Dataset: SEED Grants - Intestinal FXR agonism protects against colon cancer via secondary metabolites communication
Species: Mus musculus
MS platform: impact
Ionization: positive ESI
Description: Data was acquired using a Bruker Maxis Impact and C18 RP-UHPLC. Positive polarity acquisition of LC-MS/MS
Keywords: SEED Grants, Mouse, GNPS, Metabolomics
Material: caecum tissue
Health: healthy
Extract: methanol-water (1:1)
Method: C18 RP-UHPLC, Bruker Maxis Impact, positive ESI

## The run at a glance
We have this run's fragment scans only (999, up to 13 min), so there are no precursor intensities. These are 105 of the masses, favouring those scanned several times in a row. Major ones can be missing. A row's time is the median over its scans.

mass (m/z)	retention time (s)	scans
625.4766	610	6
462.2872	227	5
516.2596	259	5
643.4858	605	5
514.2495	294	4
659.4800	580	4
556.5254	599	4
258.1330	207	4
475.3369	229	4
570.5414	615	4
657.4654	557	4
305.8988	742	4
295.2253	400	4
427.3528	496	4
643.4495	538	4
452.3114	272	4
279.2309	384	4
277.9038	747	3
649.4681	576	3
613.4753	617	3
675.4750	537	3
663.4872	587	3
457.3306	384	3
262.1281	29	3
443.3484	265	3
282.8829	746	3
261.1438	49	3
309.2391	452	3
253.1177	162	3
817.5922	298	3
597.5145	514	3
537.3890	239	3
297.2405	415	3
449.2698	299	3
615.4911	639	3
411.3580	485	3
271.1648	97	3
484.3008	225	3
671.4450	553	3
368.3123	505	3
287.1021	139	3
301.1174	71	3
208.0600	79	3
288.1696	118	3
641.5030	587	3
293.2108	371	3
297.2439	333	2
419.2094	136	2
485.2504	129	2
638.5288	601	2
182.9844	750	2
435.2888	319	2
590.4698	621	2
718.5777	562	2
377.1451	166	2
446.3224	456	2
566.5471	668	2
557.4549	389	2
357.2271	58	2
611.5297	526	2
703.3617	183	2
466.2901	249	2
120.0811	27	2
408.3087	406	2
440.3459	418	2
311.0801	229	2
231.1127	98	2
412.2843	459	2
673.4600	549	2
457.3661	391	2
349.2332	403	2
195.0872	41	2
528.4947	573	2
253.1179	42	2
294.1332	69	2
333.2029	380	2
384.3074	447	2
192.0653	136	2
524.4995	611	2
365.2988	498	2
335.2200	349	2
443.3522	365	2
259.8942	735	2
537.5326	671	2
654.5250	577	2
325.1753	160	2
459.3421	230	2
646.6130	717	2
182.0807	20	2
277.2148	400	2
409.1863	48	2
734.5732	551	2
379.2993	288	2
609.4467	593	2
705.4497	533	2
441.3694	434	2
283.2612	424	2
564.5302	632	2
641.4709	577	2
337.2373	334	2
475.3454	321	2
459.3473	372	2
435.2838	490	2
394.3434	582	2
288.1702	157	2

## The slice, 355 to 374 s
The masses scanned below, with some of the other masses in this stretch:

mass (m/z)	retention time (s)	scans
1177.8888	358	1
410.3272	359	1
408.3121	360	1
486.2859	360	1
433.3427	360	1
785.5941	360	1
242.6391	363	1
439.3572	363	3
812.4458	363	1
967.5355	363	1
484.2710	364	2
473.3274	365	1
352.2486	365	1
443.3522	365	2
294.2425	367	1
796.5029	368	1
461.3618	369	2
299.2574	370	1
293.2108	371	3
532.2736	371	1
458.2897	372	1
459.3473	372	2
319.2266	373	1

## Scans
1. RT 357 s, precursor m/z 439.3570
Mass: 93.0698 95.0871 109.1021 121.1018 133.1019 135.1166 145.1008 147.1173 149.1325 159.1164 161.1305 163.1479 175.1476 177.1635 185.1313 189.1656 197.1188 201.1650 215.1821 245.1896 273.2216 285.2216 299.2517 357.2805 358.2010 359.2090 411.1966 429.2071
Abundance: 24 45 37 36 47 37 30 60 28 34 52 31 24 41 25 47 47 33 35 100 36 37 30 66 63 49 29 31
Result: By mass alone: 149.1325 C11H17+, 121.1018 C9H13+, 109.1021 C8H13+, 95.0871 C7H11+.

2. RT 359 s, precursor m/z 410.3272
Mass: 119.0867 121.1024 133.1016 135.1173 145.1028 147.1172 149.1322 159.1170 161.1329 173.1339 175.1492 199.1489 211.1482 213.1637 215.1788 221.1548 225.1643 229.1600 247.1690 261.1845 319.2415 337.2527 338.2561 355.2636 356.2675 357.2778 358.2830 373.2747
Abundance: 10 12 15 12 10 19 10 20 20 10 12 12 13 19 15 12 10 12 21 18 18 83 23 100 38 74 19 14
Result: Ion formula C24H44NO4+; adduct and structure open. Much of the strong signal is not assigned to this ion.

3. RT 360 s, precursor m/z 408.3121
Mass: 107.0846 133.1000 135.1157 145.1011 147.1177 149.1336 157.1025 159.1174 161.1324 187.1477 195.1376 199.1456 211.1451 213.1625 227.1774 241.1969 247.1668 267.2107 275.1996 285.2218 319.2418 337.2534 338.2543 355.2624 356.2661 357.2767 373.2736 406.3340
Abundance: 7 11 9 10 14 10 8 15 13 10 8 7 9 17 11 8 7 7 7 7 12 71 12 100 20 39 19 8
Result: [M+NH4]+ of C24H38O4; a weak lead is 7alpha-hydroxy-3-oxo-5beta-cholan-24-oate, CC(CCC(=O)O)C1CCC2C3C(O)CC4CC(=O)CCC4(C)C3CCC12C or something close to it. Estimated probability 0.66. Class: Steroids and steroid derivatives.
Peaks:
373.2736 = C24H37O3+ (H2O + NH3 lost)
355.2624 = C24H35O2+ (2 H2O + NH3 lost)
337.2534 = C24H33O+
319.2418 = C24H31+
275.1996 = C18H27O2+
247.1668 = C16H23O2+
213.1625 = C16H21+
211.1451 = C16H19+
199.1456 = C15H19+
195.1376 = C12H19O2+
187.1477 = C14H19+
161.1324 = C12H17+
159.1174 = C12H15+
157.1025 = C12H13+
149.1336 = C11H17+
147.1177 = C11H15+
145.1011 = C11H13+
135.1157 = C10H15+
133.1000 = C10H13+
107.0846 = C8H11+
Candidates for C24H38O4 [M+NH4]+, with the chance of each:
7alpha-hydroxy-3-oxo-5beta-cholan-24-oate, CC(CCC(=O)O)C1CCC2C3C(O)CC4CC(=O)CCC4(C)C3CCC12C 0.40
12alpha-hydroxy-3-oxo-5beta-cholan-24-oate, CC(CCC(=O)O)C1CCC2C3CCC4CC(=O)CCC4(C)C3CC(O)C12C 0.24
3beta-Hydroxy-11-oxo-5beta-cholan-24-oic Acid, CC(CCC(=O)O)C1CCC2C3CCC4CC(O)CCC4(C)C3C(=O)CC12C 0.06
CC(CCC(=O)O)C1CCC2C3CC(=O)C4CC(O)CCC4(C)C3CCC12C 0.05
something else 0.25

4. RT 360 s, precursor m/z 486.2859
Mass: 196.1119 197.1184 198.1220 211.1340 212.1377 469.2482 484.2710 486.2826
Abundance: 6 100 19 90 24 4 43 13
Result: Tentative formulas, best first: C28H40NO6+ 0.14.

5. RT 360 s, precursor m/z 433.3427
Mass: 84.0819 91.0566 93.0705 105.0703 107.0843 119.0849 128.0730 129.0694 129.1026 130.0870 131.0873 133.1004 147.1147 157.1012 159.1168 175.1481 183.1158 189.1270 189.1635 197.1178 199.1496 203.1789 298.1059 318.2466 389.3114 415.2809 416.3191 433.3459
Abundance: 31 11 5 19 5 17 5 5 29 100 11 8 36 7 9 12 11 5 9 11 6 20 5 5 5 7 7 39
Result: Probably FA 20:4 amide of lysine, C26H44N2O3, as [M+H]+. Estimated probability 0.90.
Peaks:
433.3459 = C26H45N2O3+ (precursor)
416.3191 = C26H42NO3+ (NH3 lost)
389.3114 = C24H41N2O2+ (C2H4O lost)
203.1789 = C15H23+
199.1496 = C15H19+
197.1178 = C11H17O3+
189.1635 = C14H21+
189.1270 = C13H17O+
183.1158 = C14H15+
175.1481 = C13H19+
159.1168 = C12H15+
157.1012 = C12H13+
147.1147 = C11H15+
133.1004 = C10H13+
130.0870 = C6H12NO2+
129.1026 = C6H13N2O+
129.0694 = C10H9+
119.0849 = C9H11+
107.0843 = C8H11+
105.0703 = C8H9+
93.0705 = C7H9+
84.0819 = C5H10N+

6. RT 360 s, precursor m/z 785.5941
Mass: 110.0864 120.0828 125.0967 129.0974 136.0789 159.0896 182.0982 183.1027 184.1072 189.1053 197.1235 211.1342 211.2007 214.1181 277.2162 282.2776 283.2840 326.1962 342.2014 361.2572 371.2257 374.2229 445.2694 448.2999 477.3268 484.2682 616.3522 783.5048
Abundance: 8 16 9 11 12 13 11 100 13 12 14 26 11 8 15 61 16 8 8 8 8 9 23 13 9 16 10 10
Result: Tentative composition C48H81O8+. A better scan would help confirm this. Much of the strong signal is not assigned to this ion.

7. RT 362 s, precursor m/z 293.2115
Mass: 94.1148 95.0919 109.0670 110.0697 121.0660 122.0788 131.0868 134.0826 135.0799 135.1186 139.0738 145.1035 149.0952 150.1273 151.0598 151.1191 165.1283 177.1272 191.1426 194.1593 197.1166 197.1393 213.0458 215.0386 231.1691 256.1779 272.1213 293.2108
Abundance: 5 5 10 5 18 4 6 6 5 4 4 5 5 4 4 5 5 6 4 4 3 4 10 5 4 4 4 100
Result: No annotation.

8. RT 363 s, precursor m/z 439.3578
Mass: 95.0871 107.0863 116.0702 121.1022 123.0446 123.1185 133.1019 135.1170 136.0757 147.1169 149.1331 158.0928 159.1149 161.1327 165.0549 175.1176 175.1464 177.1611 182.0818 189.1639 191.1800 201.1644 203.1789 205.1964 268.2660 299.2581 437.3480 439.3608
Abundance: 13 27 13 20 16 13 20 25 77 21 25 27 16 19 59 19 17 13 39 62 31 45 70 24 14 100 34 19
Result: Tentative composition C30H47O2+. Estimated probability 0.84.
Peaks:
205.1964 = C15H25+
203.1789 = C15H23+
201.1644 = C15H21+
191.1800 = C14H23+
189.1639 = C14H21+
177.1611 = C13H21+
175.1464 = C13H19+
161.1327 = C12H17+
159.1149 = C12H15+
149.1331 = C11H17+
147.1169 = C11H15+
135.1170 = C10H15+
133.1019 = C10H13+
123.0446 = C7H7O2+
121.1022 = C9H13+
107.0863 = C8H11+

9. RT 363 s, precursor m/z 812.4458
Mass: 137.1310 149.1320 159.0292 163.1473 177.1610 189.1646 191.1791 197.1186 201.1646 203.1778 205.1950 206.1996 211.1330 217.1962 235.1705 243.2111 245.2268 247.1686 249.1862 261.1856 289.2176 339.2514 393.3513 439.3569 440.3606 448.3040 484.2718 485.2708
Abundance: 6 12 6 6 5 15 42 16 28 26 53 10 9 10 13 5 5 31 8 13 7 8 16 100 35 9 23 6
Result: Ion formula C41H66NO15+; adduct and structure open. Estimated probability 0.92. Class: Prenol lipids.
Peaks:
485.2708 = C25H41O9+
448.3040 = C26H42NO5+
439.3569 = C30H47O2+
393.3513 = C29H45+
339.2514 = C20H35O4+
289.2176 = C19H29O2+
261.1856 = C17H25O2+
249.1862 = C16H25O2+
247.1686 = C16H23O2+
245.2268 = C18H29+
243.2111 = C18H27+
235.1705 = C15H23O2+
217.1962 = C16H25+
211.1330 = C12H19O3+
205.1950 = C15H25+
203.1778 = C15H23+
201.1646 = C15H21+
191.1791 = C14H23+
189.1646 = C14H21+
163.1473 = C12H19+
159.0292 = C6H7O5+
149.1320 = C11H17+
137.1310 = C10H17+

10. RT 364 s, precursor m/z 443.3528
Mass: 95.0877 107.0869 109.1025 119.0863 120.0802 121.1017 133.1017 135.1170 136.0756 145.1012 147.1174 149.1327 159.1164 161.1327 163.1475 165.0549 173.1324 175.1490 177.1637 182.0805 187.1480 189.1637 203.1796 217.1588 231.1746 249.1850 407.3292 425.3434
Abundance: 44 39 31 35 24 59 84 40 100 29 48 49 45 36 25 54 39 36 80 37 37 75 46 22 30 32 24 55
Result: Tentative formulas, best first: C23H47N4O4+ 0.14. Mass differences fit H2O to 425.3434, 2 H2O to 407.3292. By mass alone: 149.1327 C11H17+, 135.1170 C10H15+, 121.1017 C9H13+, 109.1025 C8H13+, 107.0869 C8H11+.

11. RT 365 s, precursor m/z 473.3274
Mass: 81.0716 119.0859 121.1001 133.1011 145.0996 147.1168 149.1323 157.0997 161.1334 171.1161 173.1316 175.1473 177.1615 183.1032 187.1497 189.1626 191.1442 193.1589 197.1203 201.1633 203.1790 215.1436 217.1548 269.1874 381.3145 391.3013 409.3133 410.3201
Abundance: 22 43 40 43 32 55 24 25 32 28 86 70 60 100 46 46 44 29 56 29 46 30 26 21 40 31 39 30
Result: Ion formula C29H45O5+; adduct and structure open. A better scan would help confirm this. Estimated probability 0.97.
Peaks:
409.3133 = C28H41O2+ (CH2O2 + H2O lost)
391.3013 = C28H39O+
381.3145 = C27H41O+ (C2H4O4 lost)
269.1874 = C19H25O+
215.1436 = C15H19O+
203.1790 = C15H23+
201.1633 = C15H21+
193.1589 = C13H21O+
191.1442 = C13H19O+
189.1626 = C14H21+
177.1615 = C13H21+
175.1473 = C13H19+
173.1316 = C13H17+
171.1161 = C13H15+
161.1334 = C12H17+
157.0997 = C12H13+
149.1323 = C11H17+
147.1168 = C11H15+
145.0996 = C11H13+
133.1011 = C10H13+
121.1001 = C9H13+
119.0859 = C9H11+

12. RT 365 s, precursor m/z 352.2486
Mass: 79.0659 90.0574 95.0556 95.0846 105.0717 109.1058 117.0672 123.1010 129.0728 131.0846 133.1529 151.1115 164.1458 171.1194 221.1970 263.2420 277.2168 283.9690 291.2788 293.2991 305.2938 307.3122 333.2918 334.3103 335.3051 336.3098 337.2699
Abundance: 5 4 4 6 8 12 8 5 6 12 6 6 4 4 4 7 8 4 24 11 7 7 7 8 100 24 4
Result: Tentative composition C20H34NO4+. The call may need more than this one scan. Much of the strong signal is not assigned to this ion.

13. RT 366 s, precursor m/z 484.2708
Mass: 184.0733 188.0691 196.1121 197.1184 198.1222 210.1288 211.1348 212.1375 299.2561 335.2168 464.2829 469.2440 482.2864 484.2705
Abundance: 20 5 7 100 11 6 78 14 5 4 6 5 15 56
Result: Tentative formulas, best first: C25H42NO6S+ 0.24.

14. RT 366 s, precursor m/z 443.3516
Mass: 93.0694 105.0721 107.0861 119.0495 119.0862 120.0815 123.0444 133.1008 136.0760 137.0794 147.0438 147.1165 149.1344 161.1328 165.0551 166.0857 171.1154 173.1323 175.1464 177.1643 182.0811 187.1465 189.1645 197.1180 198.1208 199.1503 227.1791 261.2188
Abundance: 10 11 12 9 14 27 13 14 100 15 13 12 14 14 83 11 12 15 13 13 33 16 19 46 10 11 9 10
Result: By mass alone: 107.0861 C8H11+.

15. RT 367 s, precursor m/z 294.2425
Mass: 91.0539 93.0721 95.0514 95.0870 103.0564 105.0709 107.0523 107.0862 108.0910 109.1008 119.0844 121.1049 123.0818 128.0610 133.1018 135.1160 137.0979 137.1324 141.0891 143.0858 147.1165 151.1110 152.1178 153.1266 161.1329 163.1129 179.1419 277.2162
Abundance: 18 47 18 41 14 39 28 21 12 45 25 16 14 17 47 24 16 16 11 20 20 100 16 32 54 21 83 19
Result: Tentative composition C18H32NO2+. Estimated probability 0.66.
Peaks:
277.2162 = C18H29O2+ (NH3 lost)
179.1419 = C12H19O+
163.1129 = C11H15O+
161.1329 = C12H17+
153.1266 = C10H17O+
151.1110 = C10H15O+
147.1165 = C11H15+
143.0858 = C11H11+
141.0891 = C8H13O2+
137.1324 = C10H17+
135.1160 = C10H15+
133.1018 = C10H13+
123.0818 = C8H11O+
119.0844 = C9H11+
109.1008 = C8H13+
107.0862 = C8H11+
105.0709 = C8H9+
95.0870 = C7H11+
91.0539 = C7H7+

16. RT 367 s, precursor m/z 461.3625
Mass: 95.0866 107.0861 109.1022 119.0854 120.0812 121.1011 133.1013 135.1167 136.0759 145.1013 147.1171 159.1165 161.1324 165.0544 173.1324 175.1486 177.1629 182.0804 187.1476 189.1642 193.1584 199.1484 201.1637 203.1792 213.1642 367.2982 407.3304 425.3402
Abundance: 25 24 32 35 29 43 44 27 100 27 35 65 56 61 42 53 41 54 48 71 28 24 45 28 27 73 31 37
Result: Mass differences fit 2 H2O to 425.3402, 3 H2O to 407.3304. By mass alone: 109.1022 C8H13+, 107.0861 C8H11+, 95.0866 C7H11+.

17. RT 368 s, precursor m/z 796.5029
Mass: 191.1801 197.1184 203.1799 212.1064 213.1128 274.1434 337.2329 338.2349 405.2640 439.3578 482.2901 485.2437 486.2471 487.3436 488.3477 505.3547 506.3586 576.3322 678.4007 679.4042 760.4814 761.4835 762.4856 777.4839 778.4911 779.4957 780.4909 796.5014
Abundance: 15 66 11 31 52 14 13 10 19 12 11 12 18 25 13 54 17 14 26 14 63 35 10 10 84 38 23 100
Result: Mass differences fit H2O to 778.4911, 2 H2O to 760.4814.

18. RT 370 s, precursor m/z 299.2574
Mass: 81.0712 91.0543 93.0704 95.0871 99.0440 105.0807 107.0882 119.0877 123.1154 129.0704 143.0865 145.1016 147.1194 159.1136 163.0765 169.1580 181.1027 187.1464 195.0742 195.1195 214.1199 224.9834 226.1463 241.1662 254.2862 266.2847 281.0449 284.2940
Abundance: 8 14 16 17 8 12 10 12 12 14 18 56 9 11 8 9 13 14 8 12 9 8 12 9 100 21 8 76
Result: By mass alone: 93.0704 C7H9+, 81.0712 C6H9+.

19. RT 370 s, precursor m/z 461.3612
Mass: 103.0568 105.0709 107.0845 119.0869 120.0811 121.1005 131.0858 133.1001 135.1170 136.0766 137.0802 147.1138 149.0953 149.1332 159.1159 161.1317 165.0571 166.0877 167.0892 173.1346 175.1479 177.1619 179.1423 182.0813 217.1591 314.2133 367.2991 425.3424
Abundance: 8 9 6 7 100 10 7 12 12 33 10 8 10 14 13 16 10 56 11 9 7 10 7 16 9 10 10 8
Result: By mass alone: 149.1332 C11H17+, 135.1170 C10H15+.

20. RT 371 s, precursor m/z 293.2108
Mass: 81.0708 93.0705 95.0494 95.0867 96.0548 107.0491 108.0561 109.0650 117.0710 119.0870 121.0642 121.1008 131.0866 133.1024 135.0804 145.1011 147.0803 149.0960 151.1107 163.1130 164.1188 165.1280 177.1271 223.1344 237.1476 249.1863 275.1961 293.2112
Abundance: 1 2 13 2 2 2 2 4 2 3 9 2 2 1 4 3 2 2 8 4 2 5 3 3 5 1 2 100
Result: Ion formula C18H29O3+; adduct and structure open. Estimated probability 1.00.
Peaks:
293.2112 = C18H29O3+ (precursor)
249.1863 = C16H25O2+ (C2H4O lost)
237.1476 = C14H21O3+ (C4H8 lost)
223.1344 = C13H19O3+ (C5H10 lost)
177.1271 = C12H17O+
165.1280 = C11H17O+
163.1130 = C11H15O+
151.1107 = C10H15O+
149.0960 = C10H13O+
147.0803 = C10H11O+
145.1011 = C11H13+
135.0804 = C9H11O+
133.1024 = C10H13+
131.0866 = C10H11+
121.1008 = C9H13+
121.0642 = C8H9O+
117.0710 = C9H9+
109.0650 = C7H9O+
107.0491 = C7H7O+
95.0867 = C7H11+
95.0494 = C6H7O+
93.0705 = C7H9+
81.0708 = C6H9+

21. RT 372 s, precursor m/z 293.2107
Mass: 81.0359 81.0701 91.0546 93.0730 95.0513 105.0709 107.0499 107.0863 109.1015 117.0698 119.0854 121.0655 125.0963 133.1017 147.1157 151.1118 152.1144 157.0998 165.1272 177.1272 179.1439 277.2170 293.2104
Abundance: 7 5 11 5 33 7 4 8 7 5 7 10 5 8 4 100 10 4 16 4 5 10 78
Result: Ion formula C18H29O3+; adduct and structure open. Estimated probability 1.00.
Peaks:
293.2104 = C18H29O3+ (precursor)
179.1439 = C12H19O+
177.1272 = C12H17O+
165.1272 = C11H17O+
157.0998 = C12H13+
151.1118 = C10H15O+
147.1157 = C11H15+
133.1017 = C10H13+
125.0963 = C8H13O+
121.0655 = C8H9O+
119.0854 = C9H11+
117.0698 = C9H9+
109.1015 = C8H13+
107.0863 = C8H11+
107.0499 = C7H7O+
105.0709 = C8H9+
91.0546 = C7H7+
81.0701 = C6H9+
Candidates for C18H28O3 [M+H]+, with the chance of each:
CCCCCc1ccc(C=CCCCCCCC(=O)O)o1 (in silico) 0.12
something else 0.88

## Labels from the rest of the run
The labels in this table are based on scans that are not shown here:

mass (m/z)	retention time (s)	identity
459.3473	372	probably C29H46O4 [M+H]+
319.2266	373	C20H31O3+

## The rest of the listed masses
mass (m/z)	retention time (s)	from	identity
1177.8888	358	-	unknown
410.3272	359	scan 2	probably C24H44NO4+ (the spectrum may be mixed)
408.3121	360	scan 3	tentatively 7alpha-hydroxy-3-oxo-5beta-cholan-24-oate or an isomer, C24H38O4 [M+NH4]+
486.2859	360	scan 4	unknown
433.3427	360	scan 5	likely FA 20:4 amide of lysine, C26H44N2O3 [M+H]+
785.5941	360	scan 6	tentatively C48H81O8+ (the spectrum may be mixed)
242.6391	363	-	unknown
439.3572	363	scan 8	tentatively C30H47O2+
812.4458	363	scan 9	C41H66NO15+
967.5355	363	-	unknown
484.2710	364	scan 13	unknown
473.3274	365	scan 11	probably C29H45O5+
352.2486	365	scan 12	tentatively C20H34NO4+ (the spectrum may be mixed)
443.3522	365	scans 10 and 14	unknown
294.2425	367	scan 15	tentatively C18H32NO2+
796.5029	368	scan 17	unknown
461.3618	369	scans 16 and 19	unknown
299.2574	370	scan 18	unknown
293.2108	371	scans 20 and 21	C18H29O3+
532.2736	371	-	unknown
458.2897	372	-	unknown